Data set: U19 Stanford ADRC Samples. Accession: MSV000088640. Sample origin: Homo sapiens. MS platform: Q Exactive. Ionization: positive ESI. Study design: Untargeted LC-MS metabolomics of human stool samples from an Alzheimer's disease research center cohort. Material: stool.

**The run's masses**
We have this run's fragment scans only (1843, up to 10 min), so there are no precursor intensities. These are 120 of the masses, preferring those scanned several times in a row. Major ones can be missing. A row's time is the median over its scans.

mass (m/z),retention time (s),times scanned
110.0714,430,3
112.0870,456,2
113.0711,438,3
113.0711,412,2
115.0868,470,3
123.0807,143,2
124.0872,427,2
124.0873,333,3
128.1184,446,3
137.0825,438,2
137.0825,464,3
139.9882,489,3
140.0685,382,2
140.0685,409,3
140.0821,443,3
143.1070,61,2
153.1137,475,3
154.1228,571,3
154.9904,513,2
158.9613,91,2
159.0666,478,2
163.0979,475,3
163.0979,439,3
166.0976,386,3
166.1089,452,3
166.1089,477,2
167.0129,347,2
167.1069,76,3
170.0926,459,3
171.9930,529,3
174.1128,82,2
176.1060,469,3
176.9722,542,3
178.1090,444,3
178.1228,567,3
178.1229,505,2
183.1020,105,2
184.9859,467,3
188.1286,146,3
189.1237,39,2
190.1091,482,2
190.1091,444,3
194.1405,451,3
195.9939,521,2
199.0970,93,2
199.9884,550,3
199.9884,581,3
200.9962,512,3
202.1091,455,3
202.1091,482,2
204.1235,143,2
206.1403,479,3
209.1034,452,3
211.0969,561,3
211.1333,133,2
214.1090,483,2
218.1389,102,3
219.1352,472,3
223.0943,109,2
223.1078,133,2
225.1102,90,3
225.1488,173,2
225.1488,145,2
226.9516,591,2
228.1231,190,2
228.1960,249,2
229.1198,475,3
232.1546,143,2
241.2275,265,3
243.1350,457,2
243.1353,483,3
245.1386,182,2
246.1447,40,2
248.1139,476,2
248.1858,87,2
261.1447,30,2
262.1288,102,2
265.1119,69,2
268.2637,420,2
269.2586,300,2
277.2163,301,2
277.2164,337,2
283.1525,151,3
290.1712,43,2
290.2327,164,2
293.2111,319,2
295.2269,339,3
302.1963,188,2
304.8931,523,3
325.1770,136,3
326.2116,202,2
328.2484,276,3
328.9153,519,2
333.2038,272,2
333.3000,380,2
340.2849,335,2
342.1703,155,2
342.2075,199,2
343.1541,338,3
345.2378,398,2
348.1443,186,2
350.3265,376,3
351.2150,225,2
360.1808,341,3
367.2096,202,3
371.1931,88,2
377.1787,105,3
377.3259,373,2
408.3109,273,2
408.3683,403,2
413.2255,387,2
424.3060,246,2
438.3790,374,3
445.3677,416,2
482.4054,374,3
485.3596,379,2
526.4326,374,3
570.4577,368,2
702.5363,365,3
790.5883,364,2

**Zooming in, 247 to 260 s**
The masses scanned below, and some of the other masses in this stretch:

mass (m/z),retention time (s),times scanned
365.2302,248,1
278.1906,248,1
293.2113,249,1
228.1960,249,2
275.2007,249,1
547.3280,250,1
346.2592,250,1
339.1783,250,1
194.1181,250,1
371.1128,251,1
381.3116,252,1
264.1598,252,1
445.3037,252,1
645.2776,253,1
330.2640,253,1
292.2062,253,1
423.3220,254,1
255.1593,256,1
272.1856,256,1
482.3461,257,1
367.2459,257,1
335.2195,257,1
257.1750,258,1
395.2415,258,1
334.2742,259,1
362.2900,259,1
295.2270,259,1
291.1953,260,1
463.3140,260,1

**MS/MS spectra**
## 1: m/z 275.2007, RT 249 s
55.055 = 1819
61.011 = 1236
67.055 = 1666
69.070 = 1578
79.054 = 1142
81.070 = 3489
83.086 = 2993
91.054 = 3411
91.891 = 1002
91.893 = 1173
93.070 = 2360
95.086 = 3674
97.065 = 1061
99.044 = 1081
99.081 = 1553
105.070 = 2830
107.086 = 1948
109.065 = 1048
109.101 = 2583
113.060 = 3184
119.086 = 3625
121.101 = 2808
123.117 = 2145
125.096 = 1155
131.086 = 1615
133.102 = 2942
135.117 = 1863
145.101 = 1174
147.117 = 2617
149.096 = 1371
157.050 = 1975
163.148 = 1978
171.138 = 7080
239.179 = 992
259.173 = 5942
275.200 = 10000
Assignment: The ion is C18H27O2+.
Peak formulas, by exact mass: 275.200 C18H27O2+ (precursor); 239.179 C18H23+ (2 H2O lost); 171.138 C10H19O2+; 163.148 C12H19+; 149.096 C10H13O+; 147.117 C11H15+; 145.101 C11H13+; 135.117 C10H15+; 133.102 C10H13+; 131.086 C10H11+; 125.096 C8H13O+; 123.117 C9H15+; 121.101 C9H13+; 119.086 C9H11+; 113.060 C6H9O2+; 109.101 C8H13+; 109.065 C7H9O+; 107.086 C8H11+; 105.070 C8H9+; 99.081 C6H11O+; 99.044 C5H7O2+; 97.065 C6H9O+; 95.086 C7H11+; 93.070 C7H9+; 91.054 C7H7+; 83.086 C6H11+; 81.070 C6H9+; 79.054 C6H7+; 69.070 C5H9+; 67.055 C5H7+; 55.055 C4H7+

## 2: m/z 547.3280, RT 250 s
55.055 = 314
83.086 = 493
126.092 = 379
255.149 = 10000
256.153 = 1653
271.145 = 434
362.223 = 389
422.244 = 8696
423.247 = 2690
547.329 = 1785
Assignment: Ion C32H43N4O4+, likely [M+H]+ of C32H42N4O4; structure open. Class: Tetrapyrroles and derivatives.
Peak formulas, by exact mass: 547.329 C32H43N4O4+ (precursor); 422.244 C25H32N3O3+; 271.145 C16H19N2O2+; 255.149 C16H19N2O+; 83.086 C6H11+

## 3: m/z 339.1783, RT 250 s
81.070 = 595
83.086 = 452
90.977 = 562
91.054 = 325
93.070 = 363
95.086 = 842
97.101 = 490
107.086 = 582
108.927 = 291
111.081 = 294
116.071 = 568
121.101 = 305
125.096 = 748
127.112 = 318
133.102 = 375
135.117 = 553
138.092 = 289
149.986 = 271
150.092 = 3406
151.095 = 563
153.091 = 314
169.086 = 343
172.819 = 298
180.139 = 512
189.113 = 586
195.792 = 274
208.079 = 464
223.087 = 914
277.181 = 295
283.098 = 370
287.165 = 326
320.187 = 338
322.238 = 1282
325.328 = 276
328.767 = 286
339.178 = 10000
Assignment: The ion is C16H28NaO6+. Another ion of the same compound would help confirm this.

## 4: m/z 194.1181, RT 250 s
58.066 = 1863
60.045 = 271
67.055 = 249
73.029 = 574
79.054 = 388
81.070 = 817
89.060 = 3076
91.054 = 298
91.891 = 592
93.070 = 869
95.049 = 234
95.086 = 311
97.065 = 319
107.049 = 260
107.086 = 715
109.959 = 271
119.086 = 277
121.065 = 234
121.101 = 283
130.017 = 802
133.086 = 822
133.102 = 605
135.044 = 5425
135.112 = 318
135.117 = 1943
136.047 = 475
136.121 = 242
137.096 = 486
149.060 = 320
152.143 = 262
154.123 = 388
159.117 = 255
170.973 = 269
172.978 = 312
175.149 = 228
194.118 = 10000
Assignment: Best ion formula, uncertain: C11H16NO2+.
Peak formulas, by exact mass: 194.118 C11H16NO2+ (precursor); 149.060 C9H9O2+ (C2H7N lost); 137.096 C9H13O+ (C2H3NO lost); 135.117 C10H15+ (CHNO2 lost); 135.044 C8H7O2+ (C3H9N lost); 133.102 C10H13+ (CH3NO2 lost); 121.101 C9H13+ (C2H3NO2 lost); 121.065 C8H9O+ (C3H7NO lost); 119.086 C9H11+ (C2H5NO2 lost); 107.086 C8H11+ (C3H5NO2 lost); 107.049 C7H7O+ (C4H9NO lost); 97.065 C6H9O+ (C5H7NO lost); 95.086 C7H11+ (C4H5NO2 lost); 95.049 C6H7O+ (C5H9NO lost); 93.070 C7H9+; 91.054 C7H7+; 81.070 C6H9+; 79.054 C6H7+; 73.029 C3H5O2+; 67.055 C5H7+; 60.045 C2H6NO+; 58.066 C3H8N+

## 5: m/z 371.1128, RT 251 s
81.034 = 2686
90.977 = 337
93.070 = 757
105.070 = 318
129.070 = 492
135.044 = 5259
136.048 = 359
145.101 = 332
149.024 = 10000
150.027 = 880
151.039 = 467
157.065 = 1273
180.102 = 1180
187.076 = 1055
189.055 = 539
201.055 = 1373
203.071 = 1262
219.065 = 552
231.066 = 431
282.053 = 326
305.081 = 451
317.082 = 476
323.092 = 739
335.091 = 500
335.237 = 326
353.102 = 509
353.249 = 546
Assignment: Ion C20H19O7+, likely [M+H]+ of C20H18O7; structure open. Class: Furanoid lignans.
Peak formulas, by exact mass: 353.102 C20H17O6+ (H2O lost); 323.092 C19H15O5+ (CH4O2 lost); 317.082 C20H13O4+ (3 H2O lost); 305.081 C19H13O4+; 231.066 C13H11O4+; 219.065 C12H11O4+; 203.071 C12H11O3+; 201.055 C12H9O3+; 189.055 C11H9O3+; 187.076 C12H11O2+; 157.065 C11H9O+; 151.039 C8H7O3+; 149.024 C8H5O3+; 135.044 C8H7O2+; 129.070 C10H9+; 93.070 C7H9+; 81.034 C5H5O+
Possible structures for C20H18O7 [M+H]+ (probability): Sesaminone, O=C(c1ccc2c(c1)OCO2)C1COC(c2ccc3c(c2)OCO3)C1CO (0.15); 4-Hydroxysesamin, OC1OC(c2ccc3c(c2)OCO3)C2COC(c3ccc4c(c3)OCO4)C12 (0.09); paulownin, OC12COC(c3ccc4c(c3)OCO4)C1COC2c1ccc2c(c1)OCO2 (0.07); OC1OCC2C(c3ccc4c(c3)OCO4)OC(c3ccc4c(c3)OCO4)C12 (0.03); OC1(c2ccc3c(c2)OCO3)OCC2C(c3ccc4c(c3)OCO4)OCC21 (in silico) (0.03); none of these (0.63)

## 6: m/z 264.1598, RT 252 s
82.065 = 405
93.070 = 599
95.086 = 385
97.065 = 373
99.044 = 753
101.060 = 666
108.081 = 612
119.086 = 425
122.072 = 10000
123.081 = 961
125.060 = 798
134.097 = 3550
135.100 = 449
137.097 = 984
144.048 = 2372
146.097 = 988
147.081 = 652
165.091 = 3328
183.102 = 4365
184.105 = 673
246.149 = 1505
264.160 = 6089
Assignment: Ion C15H22NO3+, likely [M+H]+ of C15H21NO3; structure open.
Peak formulas, by exact mass: 264.160 C15H22NO3+ (precursor); 246.149 C15H20NO2+ (H2O lost); 183.102 C10H15O3+ (C5H7N lost); 165.091 C10H13O2+ (C5H9NO lost); 147.081 C10H11O+; 146.097 C10H12N+; 137.097 C9H13O+; 134.097 C9H12N+; 125.060 C7H9O2+; 123.081 C8H11O+; 119.086 C9H11+; 108.081 C7H10N+; 101.060 C5H9O2+; 99.044 C5H7O2+; 93.070 C7H9+; 82.065 C5H8N+

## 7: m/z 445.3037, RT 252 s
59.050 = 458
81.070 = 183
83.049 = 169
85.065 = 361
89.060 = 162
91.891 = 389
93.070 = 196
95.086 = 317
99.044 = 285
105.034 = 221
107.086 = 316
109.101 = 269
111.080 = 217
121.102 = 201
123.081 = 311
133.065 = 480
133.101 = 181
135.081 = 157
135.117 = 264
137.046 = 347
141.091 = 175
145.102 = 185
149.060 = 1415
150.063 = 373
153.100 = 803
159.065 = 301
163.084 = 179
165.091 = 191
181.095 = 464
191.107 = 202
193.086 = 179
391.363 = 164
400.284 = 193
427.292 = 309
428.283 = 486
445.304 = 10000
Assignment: Ion C24H42N2NaO4+, likely [M+Na]+ of C24H42N2O4; structure open. Another ion of the same compound would help confirm this.
Peak formulas, by exact mass: 445.304 C24H42N2NaO4+ (precursor); 427.292 C24H40N2NaO3+ (H2O lost); 400.284 C23H39NNaO3+ (CH3NO lost); 193.086 C11H13O3+; 191.107 C12H15O2+; 181.095 C7H14N2NaO2+; 165.091 C10H13O2+; 163.084 C7H12N2NaO+; 159.065 C7H11O4+; 153.100 C6H14N2NaO+; 149.060 C9H9O2+; 145.102 C11H13+; 141.091 C8H13O2+; 135.117 C10H15+; 135.081 C9H11O+; 133.101 C10H13+; 133.065 C9H9O+; 123.081 C8H11O+; 121.102 C9H13+; 111.080 C7H11O+; 109.101 C8H13+; 107.086 C8H11+; 105.034 C7H5O+; 99.044 C5H7O2+; 95.086 C7H11+; 93.070 C7H9+; 85.065 C5H9O+; 83.049 C5H7O+; 81.070 C6H9+; 59.050 C3H7O+

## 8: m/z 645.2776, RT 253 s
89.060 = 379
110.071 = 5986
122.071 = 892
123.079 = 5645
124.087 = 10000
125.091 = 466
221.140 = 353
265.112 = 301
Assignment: Low-mass fragments fit 124.087 C6H10N3+, 122.071 C6H8N3+, 110.071 C5H8N3+. Often a marker: 110.071 (histidine immonium); isomers are possible.

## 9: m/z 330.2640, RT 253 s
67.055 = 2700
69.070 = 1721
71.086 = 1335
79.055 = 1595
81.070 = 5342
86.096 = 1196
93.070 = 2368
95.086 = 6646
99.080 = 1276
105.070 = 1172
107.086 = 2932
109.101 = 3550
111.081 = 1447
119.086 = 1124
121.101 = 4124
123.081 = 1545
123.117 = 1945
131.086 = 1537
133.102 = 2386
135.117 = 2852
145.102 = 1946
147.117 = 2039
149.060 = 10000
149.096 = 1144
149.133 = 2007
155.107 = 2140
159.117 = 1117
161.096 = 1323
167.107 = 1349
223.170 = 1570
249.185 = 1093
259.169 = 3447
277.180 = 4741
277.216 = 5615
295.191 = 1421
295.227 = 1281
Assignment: Ion C18H36NO4+, likely [M+NH4]+ of C18H32O4; structure open.
Peak formulas, by exact mass: 295.227 C18H31O3+ (H2O + NH3 lost); 277.216 C18H29O2+ (2 H2O + NH3 lost); 249.185 C16H25O2+; 167.107 C10H15O2+; 161.096 C11H13O+; 159.117 C12H15+; 155.107 C9H15O2+; 149.133 C11H17+; 149.096 C10H13O+; 149.060 C9H9O2+; 147.117 C11H15+; 145.102 C11H13+; 135.117 C10H15+; 133.102 C10H13+; 131.086 C10H11+; 123.117 C9H15+; 123.081 C8H11O+; 121.101 C9H13+; 119.086 C9H11+; 111.081 C7H11O+; 109.101 C8H13+; 107.086 C8H11+; 105.070 C8H9+; 99.080 C6H11O+; 95.086 C7H11+; 93.070 C7H9+; 81.070 C6H9+; 79.055 C6H7+; 71.086 C5H11+; 69.070 C5H9+; 67.055 C5H7+

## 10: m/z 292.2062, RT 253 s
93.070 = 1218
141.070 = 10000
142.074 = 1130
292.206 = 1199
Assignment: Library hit: Terbinafine; C21H25N; [M+H]+; CN(CC=CC#CC(C)(C)C)Cc1cccc2ccccc12.
Peak formulas, by exact mass: 292.206 C21H26N+ (precursor); 141.070 C11H9+; 93.070 C7H9+

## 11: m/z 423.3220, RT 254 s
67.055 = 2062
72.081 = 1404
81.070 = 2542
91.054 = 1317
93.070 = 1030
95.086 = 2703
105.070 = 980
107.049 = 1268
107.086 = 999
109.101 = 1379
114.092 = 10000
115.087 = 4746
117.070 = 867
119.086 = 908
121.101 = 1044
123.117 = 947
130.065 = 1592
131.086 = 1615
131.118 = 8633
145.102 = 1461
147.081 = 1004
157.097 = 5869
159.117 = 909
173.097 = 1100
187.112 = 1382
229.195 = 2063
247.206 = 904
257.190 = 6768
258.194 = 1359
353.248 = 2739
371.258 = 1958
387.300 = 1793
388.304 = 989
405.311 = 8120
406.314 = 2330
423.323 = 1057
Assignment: Appears at about the same time as scan 7, and together they fit one molecule, C24H42N2O4, as [M+Na]+ there and [M+H]+ here. The ion is then C24H43N2O4+.
Peak formulas, by exact mass: 423.323 C24H43N2O4+ (precursor); 405.311 C24H41N2O3+ (H2O lost); 387.300 C24H39N2O2+ (2 H2O lost); 247.206 C17H27O+; 229.195 C17H25+; 187.112 C13H15O+; 173.097 C12H13O+; 159.117 C12H15+; 157.097 C7H13N2O2+; 147.081 C10H11O+; 145.102 C11H13+; 131.118 C6H15N2O+; 131.086 C10H11+; 130.065 C9H8N+; 123.117 C9H15+; 121.101 C9H13+; 119.086 C9H11+; 117.070 C9H9+; 115.087 C5H11N2O+; 114.092 C6H12NO+; 109.101 C8H13+; 107.086 C8H11+; 107.049 C7H7O+; 105.070 C8H9+; 95.086 C7H11+; 93.070 C7H9+; 91.054 C7H7+; 81.070 C6H9+; 72.081 C4H10N+; 67.055 C5H7+

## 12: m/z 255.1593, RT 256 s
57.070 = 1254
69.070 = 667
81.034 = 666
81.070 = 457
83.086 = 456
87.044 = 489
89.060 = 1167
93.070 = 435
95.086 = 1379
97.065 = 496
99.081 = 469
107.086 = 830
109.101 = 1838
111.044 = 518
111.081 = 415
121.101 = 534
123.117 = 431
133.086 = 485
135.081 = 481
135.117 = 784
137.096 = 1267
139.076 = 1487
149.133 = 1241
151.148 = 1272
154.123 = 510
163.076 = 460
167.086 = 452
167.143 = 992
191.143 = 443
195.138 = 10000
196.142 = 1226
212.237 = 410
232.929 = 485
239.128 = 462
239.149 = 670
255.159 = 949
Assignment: Ion C14H23O4+, likely [M+H]+ of C14H22O4; structure open.
Peak formulas, by exact mass: 255.159 C14H23O4+ (precursor); 239.128 C13H19O4+ (CH4 lost); 195.138 C12H19O2+ (C2H4O2 lost); 191.143 C13H19O+ (CH2O2 + H2O lost); 167.143 C11H19O+ (C3H4O3 lost); 167.086 C13H11+; 151.148 C11H19+; 149.133 C11H17+; 139.076 C8H11O2+; 137.096 C9H13O+; 135.117 C10H15+; 135.081 C9H11O+; 123.117 C9H15+; 121.101 C9H13+; 111.081 C7H11O+; 111.044 C6H7O2+; 109.101 C8H13+; 107.086 C8H11+; 99.081 C6H11O+; 97.065 C6H9O+; 95.086 C7H11+; 93.070 C7H9+; 87.044 C4H7O2+; 83.086 C6H11+; 81.070 C6H9+; 81.034 C5H5O+; 69.070 C5H9+; 57.070 C4H9+

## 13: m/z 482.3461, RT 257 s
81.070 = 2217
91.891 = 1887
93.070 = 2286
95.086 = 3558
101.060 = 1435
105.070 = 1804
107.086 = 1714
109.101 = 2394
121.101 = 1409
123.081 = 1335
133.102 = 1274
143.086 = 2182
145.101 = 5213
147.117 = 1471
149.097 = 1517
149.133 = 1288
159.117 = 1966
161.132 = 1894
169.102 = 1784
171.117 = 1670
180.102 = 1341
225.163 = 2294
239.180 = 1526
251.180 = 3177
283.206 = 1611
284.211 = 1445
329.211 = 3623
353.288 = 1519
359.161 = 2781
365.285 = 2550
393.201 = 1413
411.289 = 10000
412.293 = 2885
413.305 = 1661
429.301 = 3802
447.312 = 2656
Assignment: Ion C27H48NO6+, likely [M+NH4]+ of C27H44O6; structure open. Class: Steroids and steroid derivatives.
Peak formulas, by exact mass: 447.312 C27H43O5+ (H2O + NH3 lost); 429.301 C27H41O4+ (2 H2O + NH3 lost); 411.289 C27H39O3+; 365.285 C26H37O+; 251.180 C19H23+; 239.180 C18H23+; 225.163 C17H21+; 180.102 C10H14NO2+; 171.117 C13H15+; 169.102 C13H13+; 161.132 C12H17+; 159.117 C12H15+; 149.133 C11H17+; 149.097 C10H13O+; 147.117 C11H15+; 145.101 C11H13+; 143.086 C11H11+; 133.102 C10H13+; 123.081 C8H11O+; 121.101 C9H13+; 109.101 C8H13+; 107.086 C8H11+; 105.070 C8H9+; 101.060 C5H9O2+; 95.086 C7H11+; 93.070 C7H9+; 81.070 C6H9+

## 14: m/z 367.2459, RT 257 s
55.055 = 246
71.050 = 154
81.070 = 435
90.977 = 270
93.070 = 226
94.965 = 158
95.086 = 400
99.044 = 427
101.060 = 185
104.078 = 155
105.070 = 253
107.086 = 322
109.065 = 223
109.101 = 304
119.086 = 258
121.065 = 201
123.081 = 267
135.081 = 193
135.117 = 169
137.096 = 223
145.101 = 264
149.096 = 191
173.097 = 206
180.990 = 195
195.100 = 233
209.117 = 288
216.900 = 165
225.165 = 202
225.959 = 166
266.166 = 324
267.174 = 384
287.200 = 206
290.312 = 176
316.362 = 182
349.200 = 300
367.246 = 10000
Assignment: Ion C19H36NaO5+, likely [M+Na]+ of C19H36O5; structure open. Class: Fatty Acyls. Another ion of the same compound would help confirm this.
Peak formulas, by exact mass: 367.246 C19H36NaO5+ (precursor); 225.165 C17H21+; 195.100 C9H16NaO3+; 173.097 C12H13O+; 149.096 C10H13O+; 145.101 C11H13+; 137.096 C9H13O+; 135.117 C10H15+; 135.081 C9H11O+; 123.081 C8H11O+; 121.065 C8H9O+; 119.086 C9H11+; 109.101 C8H13+; 109.065 C7H9O+; 107.086 C8H11+; 105.070 C8H9+; 101.060 C5H9O2+; 99.044 C5H7O2+; 95.086 C7H11+; 93.070 C7H9+; 81.070 C6H9+; 71.050 C4H7O+; 55.055 C4H7+

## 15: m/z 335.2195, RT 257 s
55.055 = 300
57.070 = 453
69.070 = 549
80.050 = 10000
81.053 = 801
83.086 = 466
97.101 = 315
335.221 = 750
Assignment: Appears at about the same time as scan 9, and the two masses fit one molecule, C18H32O4, as [M+NH4]+ there and [M+Na]+ here. That would make the ion C18H32NaO4+.

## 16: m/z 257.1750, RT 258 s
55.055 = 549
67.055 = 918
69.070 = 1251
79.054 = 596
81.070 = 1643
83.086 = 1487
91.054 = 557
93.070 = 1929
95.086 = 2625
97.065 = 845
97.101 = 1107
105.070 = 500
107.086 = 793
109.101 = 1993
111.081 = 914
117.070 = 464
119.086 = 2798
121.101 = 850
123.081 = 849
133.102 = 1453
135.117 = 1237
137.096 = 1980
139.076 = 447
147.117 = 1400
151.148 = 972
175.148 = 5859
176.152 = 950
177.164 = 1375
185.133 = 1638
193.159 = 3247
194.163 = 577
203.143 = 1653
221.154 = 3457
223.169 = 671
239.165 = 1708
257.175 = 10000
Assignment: A weak lead: FA 14:2;O2, C14H24O4, [M+H]+.
Peak formulas, by exact mass: 257.175 C14H25O4+ (precursor); 239.165 C14H23O3+ (H2O lost); 221.154 C14H21O2+ (2 H2O lost); 203.143 C14H19O+ (3 H2O lost); 193.159 C13H21O+ (CH2O2 + H2O lost); 185.133 C14H17+; 177.164 C13H21+ (CH4O4 lost); 175.148 C13H19+; 151.148 C11H19+; 147.117 C11H15+; 139.076 C8H11O2+; 137.096 C9H13O+; 135.117 C10H15+; 133.102 C10H13+; 123.081 C8H11O+; 121.101 C9H13+; 119.086 C9H11+; 117.070 C9H9+; 111.081 C7H11O+; 109.101 C8H13+; 107.086 C8H11+; 105.070 C8H9+; 97.101 C7H13+; 97.065 C6H9O+; 95.086 C7H11+; 93.070 C7H9+; 91.054 C7H7+; 83.086 C6H11+; 81.070 C6H9+; 79.054 C6H7+; 69.070 C5H9+; 67.055 C5H7+; 55.055 C4H7+

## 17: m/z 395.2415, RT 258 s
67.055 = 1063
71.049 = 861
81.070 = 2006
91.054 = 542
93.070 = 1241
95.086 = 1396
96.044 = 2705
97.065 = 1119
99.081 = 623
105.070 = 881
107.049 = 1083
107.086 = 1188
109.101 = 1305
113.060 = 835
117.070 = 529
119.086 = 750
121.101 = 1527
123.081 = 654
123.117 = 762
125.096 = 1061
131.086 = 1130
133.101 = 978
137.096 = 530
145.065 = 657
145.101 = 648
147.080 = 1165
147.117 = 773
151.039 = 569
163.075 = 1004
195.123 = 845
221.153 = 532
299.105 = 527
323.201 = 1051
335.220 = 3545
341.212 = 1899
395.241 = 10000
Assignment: Best ion formula, uncertain: C20H36NaO6+. This scan alone may not settle the call.
Peak formulas, by exact mass: 395.241 C20H36NaO6+ (precursor); 335.220 C18H32NaO4+ (C2H4O2 lost); 221.153 C14H21O2+; 195.123 C8H19O5+; 163.075 C10H11O2+; 151.039 C8H7O3+; 147.117 C11H15+; 147.080 C10H11O+; 145.101 C11H13+; 145.065 C10H9O+; 137.096 C9H13O+; 133.101 C10H13+; 131.086 C10H11+; 125.096 C8H13O+; 123.117 C9H15+; 123.081 C8H11O+; 121.101 C9H13+; 119.086 C9H11+; 117.070 C9H9+; 113.060 C6H9O2+; 109.101 C8H13+; 107.086 C8H11+; 107.049 C7H7O+; 105.070 C8H9+; 99.081 C6H11O+; 97.065 C6H9O+; 95.086 C7H11+; 93.070 C7H9+; 91.054 C7H7+; 81.070 C6H9+; 71.049 C4H7O+; 67.055 C5H7+

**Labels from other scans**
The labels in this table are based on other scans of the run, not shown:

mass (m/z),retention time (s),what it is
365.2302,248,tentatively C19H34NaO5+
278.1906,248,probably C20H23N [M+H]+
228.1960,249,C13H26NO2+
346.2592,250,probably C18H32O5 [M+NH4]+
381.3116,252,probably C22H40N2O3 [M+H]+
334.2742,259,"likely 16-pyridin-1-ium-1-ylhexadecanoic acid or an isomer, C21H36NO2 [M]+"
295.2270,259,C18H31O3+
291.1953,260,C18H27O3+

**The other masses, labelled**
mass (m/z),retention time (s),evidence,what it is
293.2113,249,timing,probably [M+H-2H2O]+ of the molecule that gives 346.2592 (C18H32O5)
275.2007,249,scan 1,C18H27O2+
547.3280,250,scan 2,probably C32H42N4O4 [M+H]+
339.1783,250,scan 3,probably C16H28NaO6+
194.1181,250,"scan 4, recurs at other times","tentatively C11H16NO2+ (perhaps background, or a peak's tail)"
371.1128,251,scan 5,probably C20H18O7 [M+H]+
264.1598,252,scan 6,probably C15H21NO3 [M+H]+
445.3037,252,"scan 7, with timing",probably [M+Na]+ of the molecule that gives 423.3220 (C24H42N2O4)
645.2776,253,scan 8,unassigned
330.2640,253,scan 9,probably C18H32O4 [M+NH4]+
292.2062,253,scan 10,"putatively Terbinafine, C21H25N [M+H]+"
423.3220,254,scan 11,probably C24H42N2O4 [M+H]+
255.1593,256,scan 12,probably C14H22O4 [M+H]+
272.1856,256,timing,probably [M+NH4]+ of the molecule that gives 255.1593 (C14H22O4)
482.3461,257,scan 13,probably C27H44O6 [M+NH4]+
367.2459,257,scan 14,probably C19H36O5 [M+Na]+
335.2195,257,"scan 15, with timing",probably [M+Na]+ of the molecule that gives 330.2640 (C18H32O4)
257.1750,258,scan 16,"tentatively FA 14:2;O2, C14H24O4 [M+H]+"
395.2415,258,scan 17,tentatively C20H36NaO6+
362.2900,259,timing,probably [M+NH4]+ of the molecule that gives 367.2459 (C19H36O5)
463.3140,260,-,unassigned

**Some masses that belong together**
- At 250 s, 2 masses probably come from one molecule, C18H32O5: 346.2592 [M+NH4]+ and 293.2113 [M+H-2H2O]+.
- At 253 s, 2 masses probably come from one molecule, C18H32O4: 330.2640 [M+NH4]+ and 335.2195 [M+Na]+.
- At 254 s, 2 masses probably come from one molecule, C24H42N2O4: 423.3220 [M+H]+ and 445.3037 [M+Na]+.
- At 256 s, 2 masses probably come from one molecule, C14H22O4: 255.1593 [M+H]+ and 272.1856 [M+NH4]+.
- At 257 s, 2 masses probably come from one molecule, C19H36O5: 367.2459 [M+Na]+ and 362.2900 [M+NH4]+.